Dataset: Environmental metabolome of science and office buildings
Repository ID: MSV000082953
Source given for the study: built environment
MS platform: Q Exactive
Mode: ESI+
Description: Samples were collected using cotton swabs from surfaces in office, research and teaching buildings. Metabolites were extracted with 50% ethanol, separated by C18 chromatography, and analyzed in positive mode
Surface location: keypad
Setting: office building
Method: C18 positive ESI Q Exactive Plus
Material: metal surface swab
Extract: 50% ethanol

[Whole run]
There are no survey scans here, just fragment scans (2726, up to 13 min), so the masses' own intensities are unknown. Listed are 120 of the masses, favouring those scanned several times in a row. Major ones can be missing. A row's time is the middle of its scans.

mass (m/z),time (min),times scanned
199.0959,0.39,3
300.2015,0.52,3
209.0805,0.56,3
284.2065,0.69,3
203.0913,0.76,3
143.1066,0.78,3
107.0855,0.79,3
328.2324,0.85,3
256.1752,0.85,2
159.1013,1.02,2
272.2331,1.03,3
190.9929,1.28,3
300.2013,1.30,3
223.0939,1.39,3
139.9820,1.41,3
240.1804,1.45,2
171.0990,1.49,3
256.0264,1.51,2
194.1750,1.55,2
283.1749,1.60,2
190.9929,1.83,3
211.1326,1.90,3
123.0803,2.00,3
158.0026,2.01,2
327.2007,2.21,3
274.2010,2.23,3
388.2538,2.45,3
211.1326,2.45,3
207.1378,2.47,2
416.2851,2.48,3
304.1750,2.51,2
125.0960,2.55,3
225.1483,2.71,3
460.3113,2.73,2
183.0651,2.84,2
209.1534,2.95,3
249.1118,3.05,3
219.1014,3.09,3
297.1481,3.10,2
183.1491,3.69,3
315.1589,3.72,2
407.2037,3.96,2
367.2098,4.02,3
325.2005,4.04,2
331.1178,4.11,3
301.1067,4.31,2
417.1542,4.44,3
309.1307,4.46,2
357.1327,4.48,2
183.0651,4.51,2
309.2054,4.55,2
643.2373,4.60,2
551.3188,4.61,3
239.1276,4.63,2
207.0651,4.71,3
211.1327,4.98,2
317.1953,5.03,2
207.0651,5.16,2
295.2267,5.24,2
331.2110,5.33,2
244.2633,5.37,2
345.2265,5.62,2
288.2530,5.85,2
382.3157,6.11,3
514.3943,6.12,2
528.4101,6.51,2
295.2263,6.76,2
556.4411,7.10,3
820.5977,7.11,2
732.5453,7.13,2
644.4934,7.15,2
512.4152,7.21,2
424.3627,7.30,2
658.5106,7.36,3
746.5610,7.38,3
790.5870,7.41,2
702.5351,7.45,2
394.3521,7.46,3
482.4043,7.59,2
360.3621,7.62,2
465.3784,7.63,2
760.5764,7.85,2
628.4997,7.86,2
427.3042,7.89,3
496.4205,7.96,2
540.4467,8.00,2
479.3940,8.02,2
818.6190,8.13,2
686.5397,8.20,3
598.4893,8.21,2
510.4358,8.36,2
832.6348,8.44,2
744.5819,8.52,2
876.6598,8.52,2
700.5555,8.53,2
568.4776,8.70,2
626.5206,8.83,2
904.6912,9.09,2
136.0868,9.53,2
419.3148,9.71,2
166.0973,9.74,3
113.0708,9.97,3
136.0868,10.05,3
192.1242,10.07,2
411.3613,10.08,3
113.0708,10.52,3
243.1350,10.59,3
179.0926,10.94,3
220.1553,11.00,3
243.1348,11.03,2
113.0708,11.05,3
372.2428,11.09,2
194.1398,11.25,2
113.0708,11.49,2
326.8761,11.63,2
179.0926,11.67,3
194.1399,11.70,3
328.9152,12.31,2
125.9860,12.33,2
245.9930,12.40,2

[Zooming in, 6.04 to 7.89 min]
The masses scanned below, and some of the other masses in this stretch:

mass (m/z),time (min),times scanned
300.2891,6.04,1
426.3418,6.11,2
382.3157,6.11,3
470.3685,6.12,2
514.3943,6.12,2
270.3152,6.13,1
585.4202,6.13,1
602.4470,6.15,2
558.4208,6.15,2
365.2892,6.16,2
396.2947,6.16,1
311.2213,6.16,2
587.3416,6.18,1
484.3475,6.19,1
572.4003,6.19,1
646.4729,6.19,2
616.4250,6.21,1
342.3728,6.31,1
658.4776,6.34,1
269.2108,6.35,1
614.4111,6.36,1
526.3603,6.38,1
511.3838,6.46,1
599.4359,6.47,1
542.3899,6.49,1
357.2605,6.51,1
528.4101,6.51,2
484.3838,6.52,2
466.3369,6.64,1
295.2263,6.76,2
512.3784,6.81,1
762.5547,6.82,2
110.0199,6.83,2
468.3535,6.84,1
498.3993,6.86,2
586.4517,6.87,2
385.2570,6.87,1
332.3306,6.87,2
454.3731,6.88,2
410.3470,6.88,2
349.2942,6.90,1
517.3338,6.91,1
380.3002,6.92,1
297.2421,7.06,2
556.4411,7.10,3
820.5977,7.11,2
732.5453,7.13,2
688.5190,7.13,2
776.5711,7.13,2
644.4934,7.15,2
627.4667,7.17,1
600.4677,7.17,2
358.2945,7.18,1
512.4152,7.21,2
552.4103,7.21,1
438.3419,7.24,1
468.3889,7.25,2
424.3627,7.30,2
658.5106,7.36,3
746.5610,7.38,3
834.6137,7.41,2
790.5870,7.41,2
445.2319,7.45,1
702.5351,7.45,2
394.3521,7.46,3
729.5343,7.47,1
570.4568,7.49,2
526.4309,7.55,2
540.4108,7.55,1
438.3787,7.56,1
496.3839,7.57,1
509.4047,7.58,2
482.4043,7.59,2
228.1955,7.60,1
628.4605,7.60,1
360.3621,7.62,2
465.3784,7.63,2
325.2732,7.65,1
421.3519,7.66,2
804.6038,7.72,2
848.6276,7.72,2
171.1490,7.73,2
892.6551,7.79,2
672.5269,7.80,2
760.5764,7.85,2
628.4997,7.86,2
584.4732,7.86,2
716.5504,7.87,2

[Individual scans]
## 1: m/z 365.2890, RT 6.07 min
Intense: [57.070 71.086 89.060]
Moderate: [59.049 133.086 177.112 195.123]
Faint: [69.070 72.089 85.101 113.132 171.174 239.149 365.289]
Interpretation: Ion C19H41O6+, likely [M+H]+ of C19H40O6; structure open. Estimated probability 0.98.
Peak assignments:
- 57.070 = C4H9+
- 59.049 = C3H7O+
- 71.086 = C5H11+
- 85.101 = C6H13+
- 89.060 = C4H9O2+
- 133.086 = C6H13O3+
- 171.174 = C11H23O+
- 177.112 = C8H17O4+
- 195.123 = C8H19O5+
- 239.149 = C10H23O6+
- 365.289 = C19H41O6+ precursor

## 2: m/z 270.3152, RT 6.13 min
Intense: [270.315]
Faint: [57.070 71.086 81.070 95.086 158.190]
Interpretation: The ion is C18H40N+. Estimated probability 1.00. Class: Organonitrogen compounds.
Peak assignments:
- 57.070 = C4H9+
- 71.086 = C5H11+
- 158.190 = C10H24N+
- 270.315 = C18H40N+ precursor

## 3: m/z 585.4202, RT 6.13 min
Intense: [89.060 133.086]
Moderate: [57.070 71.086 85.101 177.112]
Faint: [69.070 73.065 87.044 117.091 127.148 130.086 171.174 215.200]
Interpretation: The ion is C29H61O11+. Estimated probability 0.99. Class: Organooxygen compounds.
Peak assignments:
- 57.070 = C4H9+
- 71.086 = C5H11+
- 73.065 = C4H9O+
- 85.101 = C6H13+
- 87.044 = C4H7O2+
- 89.060 = C4H9O2+
- 117.091 = C6H13O2+
- 133.086 = C6H13O3+
- 177.112 = C8H17O4+
- 215.200 = C13H27O2+

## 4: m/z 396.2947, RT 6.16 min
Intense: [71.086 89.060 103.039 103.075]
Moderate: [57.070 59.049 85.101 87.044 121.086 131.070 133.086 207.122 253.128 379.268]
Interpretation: Ion C19H42NO7+, likely [M+NH4]+ of C19H38O7; structure open. Estimated probability 0.97.
Peak assignments:
- 57.070 = C4H9+
- 59.049 = C3H7O+
- 71.086 = C5H11+
- 85.101 = C6H13+
- 87.044 = C4H7O2+
- 89.060 = C4H9O2+
- 103.039 = C4H7O3+
- 103.075 = C5H11O2+
- 121.086 = C5H13O3+
- 131.070 = C6H11O3+
- 133.086 = C6H13O3+
- 207.122 = C9H19O5+
- 253.128 = C10H21O7+
- 379.268 = C19H39O7+ (loss of NH3)
Chance of each structure for C19H38O7 [M+NH4]+:
- 0.21 2-[2-[2-[2-(2-nonoxyethoxy)ethoxy]ethoxy]ethoxy]acetic acid, CCCCCCCCCOCCOCCOCCOCCOCC(=O)O (in silico)
- 0.79 something else

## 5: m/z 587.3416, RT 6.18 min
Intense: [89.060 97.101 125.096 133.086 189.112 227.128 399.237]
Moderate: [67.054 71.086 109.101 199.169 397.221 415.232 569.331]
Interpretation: The ion is C30H51O11+. Another ion of the same compound would help confirm this. Estimated probability 0.93.
Peak assignments:
- 67.054 = C5H7+
- 71.086 = C5H11+
- 89.060 = C4H9O2+
- 97.101 = C7H13+
- 109.101 = C8H13+
- 125.096 = C8H13O+
- 133.086 = C6H13O3+
- 189.112 = C9H17O4+
- 199.169 = C12H23O2+
- 227.128 = C12H19O4+
- 397.221 = C21H33O7+
- 399.237 = C21H35O7+
- 415.232 = C21H35O8+
- 569.331 = C30H49O10+ (loss of H2O)

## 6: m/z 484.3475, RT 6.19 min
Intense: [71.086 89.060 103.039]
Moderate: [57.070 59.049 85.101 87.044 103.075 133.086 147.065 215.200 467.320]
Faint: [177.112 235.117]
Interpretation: Ion C23H50NO9+, likely [M+NH4]+ of C23H46O9; structure open. Estimated probability 0.98.
Peak assignments:
- 57.070 = C4H9+
- 59.049 = C3H7O+
- 71.086 = C5H11+
- 85.101 = C6H13+
- 87.044 = C4H7O2+
- 89.060 = C4H9O2+
- 103.039 = C4H7O3+
- 103.075 = C5H11O2+
- 133.086 = C6H13O3+
- 147.065 = C6H11O4+
- 177.112 = C8H17O4+
- 215.200 = C13H27O2+
- 235.117 = C10H19O6+
- 467.320 = C23H47O9+ (loss of NH3)
Chance of each structure for C23H46O9 [M+NH4]+:
- 0.18 CCCCCCCCCOCCOCCOCCOCCOCCOCCOCC(=O)O (in silico)
- 0.82 something else

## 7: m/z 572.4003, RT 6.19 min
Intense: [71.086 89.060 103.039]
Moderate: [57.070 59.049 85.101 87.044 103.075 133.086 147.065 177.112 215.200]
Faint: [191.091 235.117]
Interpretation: Ion C27H58NO11+, likely [M+NH4]+ of C27H54O11; structure open. Estimated probability 0.98.
Peak assignments:
- 57.070 = C4H9+
- 59.049 = C3H7O+
- 71.086 = C5H11+
- 85.101 = C6H13+
- 87.044 = C4H7O2+
- 89.060 = C4H9O2+
- 103.039 = C4H7O3+
- 103.075 = C5H11O2+
- 133.086 = C6H13O3+
- 147.065 = C6H11O4+
- 177.112 = C8H17O4+
- 191.091 = C8H15O5+
- 215.200 = C13H27O2+
- 235.117 = C10H19O6+
Chance of each structure for C27H54O11 [M+NH4]+:
- 0.21 CCCCCCCCCOCCOCCOCCOCCOCCOCCOCCOCCOCC(=O)O (in silico)
- 0.79 something else

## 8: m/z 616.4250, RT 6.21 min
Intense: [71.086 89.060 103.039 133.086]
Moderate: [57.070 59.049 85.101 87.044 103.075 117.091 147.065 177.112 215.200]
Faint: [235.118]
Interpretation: Ion C29H62NO12+, likely [M+NH4]+ of C29H58O12; structure open. Estimated probability 0.98. Class: Carboxylic acids and derivatives.
Peak assignments:
- 57.070 = C4H9+
- 59.049 = C3H7O+
- 71.086 = C5H11+
- 85.101 = C6H13+
- 87.044 = C4H7O2+
- 89.060 = C4H9O2+
- 103.039 = C4H7O3+
- 103.075 = C5H11O2+
- 117.091 = C6H13O2+
- 133.086 = C6H13O3+
- 147.065 = C6H11O4+
- 177.112 = C8H17O4+
- 215.200 = C13H27O2+
- 235.118 = C10H19O6+
Chance of each structure for C29H58O12 [M+NH4]+:
- 0.49 CCCCCCCCCOCCOCCOCCOCCOCCOCCOCCOCCOCCOCC(=O)O
- 0.04 CCCCCCCCCOCCOCCOC(=O)COCCOCCOCCOCCOCCOCCOCCO (in silico)
- 0.47 something else

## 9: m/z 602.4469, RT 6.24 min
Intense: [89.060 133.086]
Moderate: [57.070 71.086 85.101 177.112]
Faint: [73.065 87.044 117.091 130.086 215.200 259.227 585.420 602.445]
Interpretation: The ion is C29H64NO11+. Estimated probability 1.00. Class: Organooxygen compounds.
Peak assignments:
- 57.070 = C4H9+
- 71.086 = C5H11+
- 73.065 = C4H9O+
- 85.101 = C6H13+
- 87.044 = C4H7O2+
- 89.060 = C4H9O2+
- 117.091 = C6H13O2+
- 133.086 = C6H13O3+
- 177.112 = C8H17O4+
- 215.200 = C13H27O2+
- 259.227 = C15H31O3+
- 585.420 = C29H61O11+ (loss of NH3)
- 602.445 = C29H64NO11+ precursor

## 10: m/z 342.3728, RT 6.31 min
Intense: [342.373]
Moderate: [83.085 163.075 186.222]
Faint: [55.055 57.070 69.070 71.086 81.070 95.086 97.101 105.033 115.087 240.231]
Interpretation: The ion is C22H48NO+. Estimated probability 0.99.
Peak assignments:
- 55.055 = C4H7+
- 57.070 = C4H9+
- 69.070 = C5H9+
- 71.086 = C5H11+
- 81.070 = C6H9+
- 83.085 = C6H11+
- 95.086 = C7H11+
- 97.101 = C7H13+
- 186.222 = C12H28N+
- 342.373 = C22H48NO+ precursor

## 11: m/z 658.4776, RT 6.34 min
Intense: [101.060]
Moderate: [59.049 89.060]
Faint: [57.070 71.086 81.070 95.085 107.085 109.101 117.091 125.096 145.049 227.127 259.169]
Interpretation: Fragments with one fitting formula: 145.049 C6H9O4+, 109.101 C8H13+, 101.060 C5H9O2+, 89.060 C4H9O2+, 71.086 C5H11+, 59.049 C3H7O+, 57.070 C4H9+. Formula candidates: C38H64N3O6+ 0.25. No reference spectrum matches.

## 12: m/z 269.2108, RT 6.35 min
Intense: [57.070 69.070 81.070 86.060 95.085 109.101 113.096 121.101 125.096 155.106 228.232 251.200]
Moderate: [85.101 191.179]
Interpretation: The ion is C16H29O3+. Estimated probability 0.99.
Peak assignments:
- 57.070 = C4H9+
- 69.070 = C5H9+
- 81.070 = C6H9+
- 85.101 = C6H13+
- 95.085 = C7H11+
- 109.101 = C8H13+
- 113.096 = C7H13O+
- 121.101 = C9H13+
- 125.096 = C8H13O+
- 155.106 = C9H15O2+
- 191.179 = C14H23+ (loss of C2H6O3)
- 251.200 = C16H27O2+ (loss of H2O)

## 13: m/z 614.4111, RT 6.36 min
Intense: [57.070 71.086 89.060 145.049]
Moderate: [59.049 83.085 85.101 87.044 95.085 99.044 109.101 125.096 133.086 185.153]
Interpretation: Fragments with one fitting formula: 145.049 C6H9O4+, 133.086 C6H13O3+, 125.096 C8H13O+, 109.101 C8H13+, 99.044 C5H7O2+, 95.085 C7H11+, 89.060 C4H9O2+, 87.044 C4H7O2+, 85.101 C6H13+, 83.085 C6H11+, 71.086 C5H11+, 59.049 C3H7O+, 57.070 C4H9+. No confident formula. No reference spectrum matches.

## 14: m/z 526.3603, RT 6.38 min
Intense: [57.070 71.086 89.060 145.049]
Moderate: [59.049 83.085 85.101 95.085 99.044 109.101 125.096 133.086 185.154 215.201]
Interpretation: Fragments with one fitting formula: 145.049 C6H9O4+, 133.086 C6H13O3+, 125.096 C8H13O+, 109.101 C8H13+, 99.044 C5H7O2+, 95.085 C7H11+, 89.060 C4H9O2+, 85.101 C6H13+, 83.085 C6H11+, 71.086 C5H11+, 59.049 C3H7O+, 57.070 C4H9+. No confident formula. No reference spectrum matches.

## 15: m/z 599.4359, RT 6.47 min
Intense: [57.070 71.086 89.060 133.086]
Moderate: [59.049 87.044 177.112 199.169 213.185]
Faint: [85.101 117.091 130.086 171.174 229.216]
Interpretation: Tentatively CCCCCCCCCCOCCOCCOCCOCCOCCOCCOCCOCCOCCOCCO or a related isomer (C30H62O11, [M+H]+). Estimated probability 0.57. Class: Organooxygen compounds.
Peak assignments:
- 57.070 = C4H9+
- 59.049 = C3H7O+
- 71.086 = C5H11+
- 85.101 = C6H13+
- 87.044 = C4H7O2+
- 89.060 = C4H9O2+
- 117.091 = C6H13O2+
- 133.086 = C6H13O3+
- 171.174 = C11H23O+
- 177.112 = C8H17O4+
- 199.169 = C12H23O2+
- 213.185 = C13H25O2+
- 229.216 = C14H29O2+

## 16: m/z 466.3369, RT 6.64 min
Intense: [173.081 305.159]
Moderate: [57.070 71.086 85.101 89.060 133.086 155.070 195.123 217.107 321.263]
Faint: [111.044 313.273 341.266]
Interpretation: Formula candidates: C23H48NO8+ 0.60. The first would be C23H44O8 as [M+NH4]+. If C23H48NO8+: peaks explained: 321.263 C17H37O5+, 313.273 C19H37O3+, 217.107 C10H17O5+, 195.123 C8H19O5+, 173.081 C8H13O4+, 155.070 C8H11O3+, 133.086 C6H13O3+, 111.044 C6H7O2+, 89.060 C4H9O2+, 85.101 C6H13+, 71.086 C5H11+, 57.070 C4H9+. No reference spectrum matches.

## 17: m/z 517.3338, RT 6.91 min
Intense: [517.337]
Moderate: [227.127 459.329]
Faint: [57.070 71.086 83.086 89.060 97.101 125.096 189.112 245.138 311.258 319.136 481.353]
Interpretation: Ion C25H50NaO9+, likely [M+Na]+ of C25H50O9; structure open. Another ion of the same compound would help confirm this. Estimated probability 0.80.
Peak assignments:
- 57.070 = C4H9+
- 71.086 = C5H11+
- 83.086 = C6H11+
- 89.060 = C4H9O2+
- 97.101 = C7H13+
- 125.096 = C8H13O+
- 189.112 = C9H17O4+
- 227.127 = C12H19O4+
- 245.138 = C12H21O5+
- 311.258 = C19H35O3+
- 319.136 = C12H24NaO8+
- 459.329 = C23H48NaO7+ (loss of C2H2O2)
- 517.337 = C25H50NaO9+ precursor

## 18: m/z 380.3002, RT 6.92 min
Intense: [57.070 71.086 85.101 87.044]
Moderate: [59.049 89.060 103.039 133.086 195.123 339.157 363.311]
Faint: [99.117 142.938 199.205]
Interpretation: Ion C19H42NO6+, likely [M+NH4]+ of C19H38O6; structure open. Estimated probability 0.78.
Peak assignments:
- 57.070 = C4H9+
- 59.049 = C3H7O+
- 71.086 = C5H11+
- 85.101 = C6H13+
- 87.044 = C4H7O2+
- 89.060 = C4H9O2+
- 99.117 = C7H15+
- 103.039 = C4H7O3+
- 133.086 = C6H13O3+
- 195.123 = C8H19O5+
- 199.205 = C13H27O+

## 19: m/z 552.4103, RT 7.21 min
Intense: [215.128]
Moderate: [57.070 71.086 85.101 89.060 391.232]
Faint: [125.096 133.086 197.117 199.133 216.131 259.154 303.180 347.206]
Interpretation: Tentative composition C28H58NO9+. The call may need more than this one scan. Estimated probability 0.60.
Peak assignments:
- 57.070 = C4H9+
- 71.086 = C5H11+
- 85.101 = C6H13+
- 89.060 = C4H9O2+
- 125.096 = C8H13O+
- 133.086 = C6H13O3+
- 197.117 = C11H17O3+
- 199.133 = C11H19O3+
- 215.128 = C11H19O4+
- 259.154 = C13H23O5+
- 303.180 = C15H27O6+

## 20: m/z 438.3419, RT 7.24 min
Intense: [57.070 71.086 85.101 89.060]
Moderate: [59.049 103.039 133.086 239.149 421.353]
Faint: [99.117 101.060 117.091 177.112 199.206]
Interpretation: Ion C22H48NO7+, likely [M+NH4]+ of C22H44O7; structure open. Estimated probability 0.72.
Peak assignments:
- 57.070 = C4H9+
- 59.049 = C3H7O+
- 71.086 = C5H11+
- 85.101 = C6H13+
- 89.060 = C4H9O2+
- 99.117 = C7H15+
- 101.060 = C5H9O2+
- 103.039 = C4H7O3+
- 117.091 = C6H13O2+
- 133.086 = C6H13O3+
- 177.112 = C8H17O4+
- 199.206 = C13H27O+
- 239.149 = C10H23O6+

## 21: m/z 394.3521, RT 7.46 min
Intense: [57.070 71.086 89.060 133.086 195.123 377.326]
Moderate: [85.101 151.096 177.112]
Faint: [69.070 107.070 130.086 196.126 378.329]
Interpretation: Ion C21H48NO5+, likely [M+NH4]+ of C21H44O5; structure open. Estimated probability 0.99. Class: Organooxygen compounds.
Peak assignments:
- 57.070 = C4H9+
- 71.086 = C5H11+
- 85.101 = C6H13+
- 107.070 = C4H11O3+
- 151.096 = C6H15O4+
- 195.123 = C8H19O5+
- 377.326 = C21H45O5+ (loss of NH3)

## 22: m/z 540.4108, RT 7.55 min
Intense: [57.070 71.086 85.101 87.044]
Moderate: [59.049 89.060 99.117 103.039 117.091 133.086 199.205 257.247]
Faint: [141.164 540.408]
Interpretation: Tentative composition C27H58NO9+. Estimated probability 0.54.
Peak assignments:
- 57.070 = C4H9+
- 59.049 = C3H7O+
- 71.086 = C5H11+
- 85.101 = C6H13+
- 87.044 = C4H7O2+
- 89.060 = C4H9O2+
- 99.117 = C7H15+
- 103.039 = C4H7O3+
- 117.091 = C6H13O2+
- 133.086 = C6H13O3+
- 141.164 = C10H21+
- 199.205 = C13H27O+
- 257.247 = C16H33O2+
- 540.408 = C27H58NO9+ precursor

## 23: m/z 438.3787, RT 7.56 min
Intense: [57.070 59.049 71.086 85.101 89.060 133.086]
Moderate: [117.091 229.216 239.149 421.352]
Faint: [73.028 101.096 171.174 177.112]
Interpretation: Ion C23H52NO6+, likely [M+NH4]+ of C23H48O6; structure open. Estimated probability 0.93. Class: Organooxygen compounds.
Peak assignments:
- 57.070 = C4H9+
- 59.049 = C3H7O+
- 71.086 = C5H11+
- 73.028 = C3H5O2+
- 85.101 = C6H13+
- 101.096 = C6H13O+
- 117.091 = C6H13O2+
- 171.174 = C11H23O+
- 229.216 = C14H29O2+
- 239.149 = C10H23O6+
- 421.352 = C23H49O6+ (loss of NH3)
Chance of each structure for C23H48O6 [M+NH4]+:
- 0.16 CCCCCCCCCCOCC(C)OCC(C)OCC(C)OCCOCCO (in silico)
- 0.84 something else

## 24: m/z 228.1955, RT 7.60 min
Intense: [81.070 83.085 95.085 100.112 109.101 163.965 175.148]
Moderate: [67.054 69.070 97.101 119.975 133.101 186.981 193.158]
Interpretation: The ion is C13H26NO2+. Estimated probability 1.00. Class: Fatty Acyls.
Peak assignments:
- 67.054 = C5H7+
- 69.070 = C5H9+
- 81.070 = C6H9+
- 83.085 = C6H11+
- 95.085 = C7H11+
- 97.101 = C7H13+
- 100.112 = C6H14N+
- 109.101 = C8H13+
- 133.101 = C10H13+
- 175.148 = C13H19+ (loss of 2 H2O + NH3)
- 193.158 = C13H21O+ (loss of H2O + NH3)

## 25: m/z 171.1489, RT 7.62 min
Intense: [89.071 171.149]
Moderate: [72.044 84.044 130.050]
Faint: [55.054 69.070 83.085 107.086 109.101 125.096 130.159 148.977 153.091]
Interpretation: Ion C9H19N2O+, likely [M+H]+ of C9H18N2O; structure open. Estimated probability 0.93.
Peak assignments:
- 55.054 = C4H7+
- 72.044 = C3H6NO+ (loss of C6H13N)
- 83.085 = C6H11+ (loss of C3H8N2O)
- 84.044 = C4H6NO+ (loss of C5H13N)
- 89.071 = C3H9N2O+ (loss of C6H10)
- 171.149 = C9H19N2O+ precursor
Chance of each structure for C9H18N2O [M+H]+:
- 0.14 3-Cyclohexyl-1,1-dimethylurea, CN(C)C(=O)NC1CCCCC1
- 0.86 something else

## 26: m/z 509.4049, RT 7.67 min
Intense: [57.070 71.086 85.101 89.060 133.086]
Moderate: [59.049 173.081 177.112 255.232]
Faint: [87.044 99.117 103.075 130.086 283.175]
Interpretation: Ion C27H57O8+, likely [M+H]+ of C27H56O8; structure open. Estimated probability 0.96. Class: Organooxygen compounds.
Peak assignments:
- 57.070 = C4H9+
- 59.049 = C3H7O+
- 71.086 = C5H11+
- 85.101 = C6H13+
- 87.044 = C4H7O2+
- 99.117 = C7H15+
- 103.075 = C5H11O2+
- 173.081 = C8H13O4+
- 255.232 = C16H31O2+
- 283.175 = C12H27O7+

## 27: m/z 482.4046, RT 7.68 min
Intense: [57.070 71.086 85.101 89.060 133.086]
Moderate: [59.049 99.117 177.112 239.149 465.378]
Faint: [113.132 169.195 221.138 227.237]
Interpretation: Ion C25H56NO7+, likely [M+NH4]+ of C25H52O7; structure open. Estimated probability 0.97. Class: Organooxygen compounds.
Peak assignments:
- 57.070 = C4H9+
- 59.049 = C3H7O+
- 71.086 = C5H11+
- 85.101 = C6H13+
- 99.117 = C7H15+
- 113.132 = C8H17+
- 169.195 = C12H25+
- 227.237 = C15H31O+
- 239.149 = C10H23O6+
- 465.378 = C25H53O7+ (loss of NH3)

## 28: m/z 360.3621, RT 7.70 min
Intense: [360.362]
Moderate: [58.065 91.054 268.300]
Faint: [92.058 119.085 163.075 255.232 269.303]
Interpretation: The ion is C25H46N+. Estimated probability 1.00. Class: Benzene and substituted derivatives.
Peak assignments:
- 58.065 = C3H8N+
- 91.054 = C7H7+
- 268.300 = C18H38N+ (loss of C7H8)
- 360.362 = C25H46N+ precursor

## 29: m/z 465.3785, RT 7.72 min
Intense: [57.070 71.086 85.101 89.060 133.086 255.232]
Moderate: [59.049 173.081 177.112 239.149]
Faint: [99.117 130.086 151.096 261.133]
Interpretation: Comes out with scan 27, and the two masses fit one molecule, C25H52O7, as [M+NH4]+ there and [M+H]+ here. That would make the ion C25H53O7+.
Peak assignments:
- 57.070 = C4H9+
- 71.086 = C5H11+
- 85.101 = C6H13+
- 99.117 = C7H15+
- 151.096 = C6H15O4+
- 239.149 = C10H23O6+

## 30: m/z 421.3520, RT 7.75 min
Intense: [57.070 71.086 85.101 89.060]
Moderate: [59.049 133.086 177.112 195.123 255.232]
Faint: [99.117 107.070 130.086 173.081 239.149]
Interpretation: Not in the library, but it fragments like 3,6,9,12-Tetraoxatetracosan-1-ol (CCCCCCCCCCCCOCCOCCOCCOCCO) offset by +58.0419 = +C3H6O. So [M+H]+ of C23H48O6. Treat the relationship as a lead only.
Peak assignments:
- 57.070 = C4H9+
- 71.086 = C5H11+
- 85.101 = C6H13+
- 99.117 = C7H15+
- 107.070 = C4H11O3+
- 195.123 = C8H19O5+

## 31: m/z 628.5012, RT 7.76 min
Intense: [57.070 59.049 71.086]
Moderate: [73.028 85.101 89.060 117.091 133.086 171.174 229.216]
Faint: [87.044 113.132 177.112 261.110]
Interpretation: Ion C32H70NO10+, likely [M+NH4]+ of C32H66O10; structure open. Estimated probability 0.93.
Peak assignments:
- 57.070 = C4H9+
- 59.049 = C3H7O+
- 71.086 = C5H11+
- 73.028 = C3H5O2+
- 85.101 = C6H13+
- 87.044 = C4H7O2+
- 89.060 = C4H9O2+
- 113.132 = C8H17+
- 117.091 = C6H13O2+
- 133.086 = C6H13O3+
- 171.174 = C11H23O+
- 177.112 = C8H17O4+
- 229.216 = C14H29O2+
Chance of each structure for C32H66O10 [M+NH4]+:
- 0.17 CCCCCCCCCCOCC(C)OCC(C)OCC(C)OCC(C)OCCOCCOCCOCCOCCO (in silico)
- 0.83 something else

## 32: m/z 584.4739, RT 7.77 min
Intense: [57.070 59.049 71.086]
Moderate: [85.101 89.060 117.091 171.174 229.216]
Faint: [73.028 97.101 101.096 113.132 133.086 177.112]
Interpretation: Ion C30H66NO9+, likely [M+NH4]+ of C30H62O9; structure open. Estimated probability 0.91. Class: Organooxygen compounds.
Peak assignments:
- 57.070 = C4H9+
- 59.049 = C3H7O+
- 71.086 = C5H11+
- 73.028 = C3H5O2+
- 85.101 = C6H13+
- 89.060 = C4H9O2+
- 101.096 = C6H13O+
- 113.132 = C8H17+
- 117.091 = C6H13O2+
- 133.086 = C6H13O3+
- 171.174 = C11H23O+
- 229.216 = C14H29O2+
Chance of each structure for C30H62O9 [M+NH4]+:
- 0.22 CCCCCCCCCCOCC(C)OCC(C)OCC(C)OCC(C)OCCOCCOCCOCCO (in silico)
- 0.78 something else

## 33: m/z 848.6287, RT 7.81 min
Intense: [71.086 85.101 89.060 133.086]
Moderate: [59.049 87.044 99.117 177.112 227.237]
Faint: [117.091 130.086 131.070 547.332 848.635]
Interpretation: Ion C42H90NO15+, likely [M+NH4]+ of C42H86O15; structure open. Estimated probability 0.93. Class: Organooxygen compounds.
Peak assignments:
- 59.049 = C3H7O+
- 71.086 = C5H11+
- 85.101 = C6H13+
- 87.044 = C4H7O2+
- 89.060 = C4H9O2+
- 99.117 = C7H15+
- 117.091 = C6H13O2+
- 131.070 = C6H11O3+
- 133.086 = C6H13O3+
- 177.112 = C8H17O4+
- 227.237 = C15H31O+
- 547.332 = C24H51O13+
- 848.635 = C42H90NO15+ precursor

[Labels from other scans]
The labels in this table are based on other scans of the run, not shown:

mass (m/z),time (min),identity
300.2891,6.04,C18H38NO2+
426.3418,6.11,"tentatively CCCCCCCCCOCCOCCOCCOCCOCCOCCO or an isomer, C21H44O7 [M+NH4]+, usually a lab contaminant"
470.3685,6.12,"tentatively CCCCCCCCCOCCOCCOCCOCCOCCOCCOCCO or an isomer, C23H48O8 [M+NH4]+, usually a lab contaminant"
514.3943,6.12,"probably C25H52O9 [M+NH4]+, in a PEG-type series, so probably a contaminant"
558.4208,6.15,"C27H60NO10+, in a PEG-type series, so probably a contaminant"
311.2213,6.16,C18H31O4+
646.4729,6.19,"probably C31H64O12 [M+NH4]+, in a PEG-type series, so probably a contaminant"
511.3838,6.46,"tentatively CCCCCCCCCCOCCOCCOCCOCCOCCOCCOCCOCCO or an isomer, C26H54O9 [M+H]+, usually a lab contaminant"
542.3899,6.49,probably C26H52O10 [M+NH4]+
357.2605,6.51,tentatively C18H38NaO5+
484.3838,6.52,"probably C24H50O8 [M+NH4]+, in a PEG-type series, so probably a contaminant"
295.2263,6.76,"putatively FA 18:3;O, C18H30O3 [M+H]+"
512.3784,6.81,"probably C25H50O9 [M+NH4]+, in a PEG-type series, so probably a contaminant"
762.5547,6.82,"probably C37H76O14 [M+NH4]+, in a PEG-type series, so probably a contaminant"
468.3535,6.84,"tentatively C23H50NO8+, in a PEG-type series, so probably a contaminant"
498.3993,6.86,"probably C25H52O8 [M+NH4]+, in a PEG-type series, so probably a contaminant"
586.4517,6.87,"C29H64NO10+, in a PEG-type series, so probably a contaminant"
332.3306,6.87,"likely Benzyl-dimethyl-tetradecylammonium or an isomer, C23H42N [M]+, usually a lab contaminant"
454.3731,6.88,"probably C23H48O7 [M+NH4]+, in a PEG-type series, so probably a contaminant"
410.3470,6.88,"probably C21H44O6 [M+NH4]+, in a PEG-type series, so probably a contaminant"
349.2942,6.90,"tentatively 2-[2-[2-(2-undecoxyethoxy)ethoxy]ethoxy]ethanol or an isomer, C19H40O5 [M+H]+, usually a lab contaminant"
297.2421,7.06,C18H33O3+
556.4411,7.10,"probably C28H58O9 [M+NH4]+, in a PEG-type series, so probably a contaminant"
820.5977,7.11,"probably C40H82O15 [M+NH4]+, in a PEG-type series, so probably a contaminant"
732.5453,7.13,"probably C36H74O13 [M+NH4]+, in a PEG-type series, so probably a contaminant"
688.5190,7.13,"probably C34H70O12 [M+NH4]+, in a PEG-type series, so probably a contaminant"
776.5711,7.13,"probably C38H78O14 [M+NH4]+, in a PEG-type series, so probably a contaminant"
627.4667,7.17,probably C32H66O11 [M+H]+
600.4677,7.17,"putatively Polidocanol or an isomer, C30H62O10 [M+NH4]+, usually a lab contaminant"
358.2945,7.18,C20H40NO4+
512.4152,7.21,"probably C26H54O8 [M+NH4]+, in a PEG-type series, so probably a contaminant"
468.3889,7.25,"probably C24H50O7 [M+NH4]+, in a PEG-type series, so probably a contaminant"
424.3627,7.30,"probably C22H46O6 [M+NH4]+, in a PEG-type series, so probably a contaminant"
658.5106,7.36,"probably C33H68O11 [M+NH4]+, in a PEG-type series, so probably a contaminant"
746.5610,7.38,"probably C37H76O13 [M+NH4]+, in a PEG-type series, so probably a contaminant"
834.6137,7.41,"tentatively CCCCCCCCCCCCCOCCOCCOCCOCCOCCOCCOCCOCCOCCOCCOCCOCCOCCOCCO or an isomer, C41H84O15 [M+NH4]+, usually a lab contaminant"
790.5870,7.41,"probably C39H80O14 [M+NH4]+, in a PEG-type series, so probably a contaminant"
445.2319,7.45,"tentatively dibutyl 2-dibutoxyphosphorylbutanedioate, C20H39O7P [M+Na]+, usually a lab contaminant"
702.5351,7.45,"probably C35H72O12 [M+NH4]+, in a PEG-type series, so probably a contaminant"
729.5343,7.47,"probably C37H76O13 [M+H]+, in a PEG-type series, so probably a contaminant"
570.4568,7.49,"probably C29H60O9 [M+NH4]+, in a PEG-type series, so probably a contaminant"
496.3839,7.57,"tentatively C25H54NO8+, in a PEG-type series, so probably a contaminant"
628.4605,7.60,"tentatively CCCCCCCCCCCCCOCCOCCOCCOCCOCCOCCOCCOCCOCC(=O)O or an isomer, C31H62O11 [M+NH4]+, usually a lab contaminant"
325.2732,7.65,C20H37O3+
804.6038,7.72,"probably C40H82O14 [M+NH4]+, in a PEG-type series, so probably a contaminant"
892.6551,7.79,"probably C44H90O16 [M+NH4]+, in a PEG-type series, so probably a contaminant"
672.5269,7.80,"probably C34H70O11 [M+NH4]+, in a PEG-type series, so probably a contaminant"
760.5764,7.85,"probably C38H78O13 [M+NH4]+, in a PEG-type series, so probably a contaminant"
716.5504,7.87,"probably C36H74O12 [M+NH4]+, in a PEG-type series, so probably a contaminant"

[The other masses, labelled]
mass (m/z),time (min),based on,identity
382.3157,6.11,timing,"probably [M+NH4]+ of the molecule that gives 365.2892 (C19H40O6), in a PEG-type series, so probably a contaminant"
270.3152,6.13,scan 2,C18H40N+
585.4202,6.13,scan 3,"C29H61O11+, in a PEG-type series, so probably a contaminant"
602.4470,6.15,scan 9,"C29H64NO11+, in a PEG-type series, so probably a contaminant"
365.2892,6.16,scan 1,"probably C19H40O6 [M+H]+, in a PEG-type series, so probably a contaminant"
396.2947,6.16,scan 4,"probably C19H38O7 [M+NH4]+, in a PEG-type series, so probably a contaminant"
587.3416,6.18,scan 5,probably C30H51O11+
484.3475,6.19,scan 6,"probably C23H46O9 [M+NH4]+, in a PEG-type series, so probably a contaminant"
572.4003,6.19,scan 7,"probably C27H54O11 [M+NH4]+, in a PEG-type series, so probably a contaminant"
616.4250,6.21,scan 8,"probably C29H58O12 [M+NH4]+, in a PEG-type series, so probably a contaminant"
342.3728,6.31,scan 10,C22H48NO+
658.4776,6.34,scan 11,unknown
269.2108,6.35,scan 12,C16H29O3+
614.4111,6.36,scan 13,unknown
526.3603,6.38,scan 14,unknown
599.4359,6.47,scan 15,"tentatively CCCCCCCCCCOCCOCCOCCOCCOCCOCCOCCOCCOCCOCCO or an isomer, C30H62O11 [M+H]+, usually a lab contaminant"
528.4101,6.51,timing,"probably [M+NH4]+ of the molecule that gives 511.3838 (tentatively CCCCCCCCCCOCCOCCOCCOCCOCCOCCOCCOCCO or an isomer), usually a lab contaminant"
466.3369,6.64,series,"likely a PEG-type polymer or detergent, in a series 44.026 Da apart in neutral mass"
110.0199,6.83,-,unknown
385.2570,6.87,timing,"probably [M+Na]+ of the molecule that gives 380.3002 (C19H38O6), in a PEG-type series, so probably a contaminant"
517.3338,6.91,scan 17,probably C25H50O9 [M+Na]+
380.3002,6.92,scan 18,"probably C19H38O6 [M+NH4]+, in a PEG-type series, so probably a contaminant"
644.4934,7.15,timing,probably [M+NH4]+ of the molecule that gives 627.4667 (C32H66O11)
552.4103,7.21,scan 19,tentatively C28H58NO9+
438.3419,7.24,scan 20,probably C22H44O7 [M+NH4]+
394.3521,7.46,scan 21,"probably C21H44O5 [M+NH4]+, in a PEG-type series, so probably a contaminant"
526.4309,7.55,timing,"probably [M+NH4]+ of the molecule that gives 509.4047 (C27H56O8), in a PEG-type series, so probably a contaminant"
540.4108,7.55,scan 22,"tentatively C27H58NO9+, in a PEG-type series, so probably a contaminant"
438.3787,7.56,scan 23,"probably C23H48O6 [M+NH4]+, in a PEG-type series, so probably a contaminant"
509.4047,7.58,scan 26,"probably C27H56O8 [M+H]+, in a PEG-type series, so probably a contaminant"
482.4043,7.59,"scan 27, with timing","probably [M+NH4]+ of the molecule that gives 465.3784 (C25H52O7), in a PEG-type series, so probably a contaminant"
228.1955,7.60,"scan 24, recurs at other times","C13H26NO2+ (perhaps background, or a peak's tail)"
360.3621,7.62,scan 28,C25H46N+
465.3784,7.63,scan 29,"probably C25H52O7 [M+H]+, in a PEG-type series, so probably a contaminant"
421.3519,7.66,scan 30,"probably C23H48O6 [M+H]+, in a PEG-type series, so probably a contaminant"
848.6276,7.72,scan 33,"probably C42H86O15 [M+NH4]+, in a PEG-type series, so probably a contaminant"
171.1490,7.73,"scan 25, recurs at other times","probably C9H18N2O [M+H]+ (perhaps background, or a peak's tail)"
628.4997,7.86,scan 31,"probably C32H66O10 [M+NH4]+, in a PEG-type series, so probably a contaminant"
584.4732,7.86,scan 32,"probably C30H62O9 [M+NH4]+, in a PEG-type series, so probably a contaminant"

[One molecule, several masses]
- At 6.16 min, 2 masses probably come from one molecule, C19H40O6, in a PEG-type series, so probably a contaminant: 365.2892 [M+H]+ and 382.3157 [M+NH4]+.
- At 6.46 min, 2 masses probably come from one molecule, tentatively CCCCCCCCCCOCCOCCOCCOCCOCCOCCOCCOCCO or an isomer (C26H54O9), usually a lab contaminant: 511.3838 [M+H]+ and 528.4101 [M+NH4]+.
- At 6.92 min, 2 masses probably come from one molecule, C19H38O6, in a PEG-type series, so probably a contaminant: 380.3002 [M+NH4]+ and 385.2570 [M+Na]+.
- At 7.17 min, 2 masses probably come from one molecule, C32H66O11: 627.4667 [M+H]+ and 644.4934 [M+NH4]+.
- At 7.58 min, 2 masses probably come from one molecule, C27H56O8, in a PEG-type series, so probably a contaminant: 509.4047 [M+H]+ and 526.4309 [M+NH4]+.
- At 7.63 min, 2 masses probably come from one molecule, C25H52O7, in a PEG-type series, so probably a contaminant: 465.3784 [M+H]+ and 482.4043 [M+NH4]+.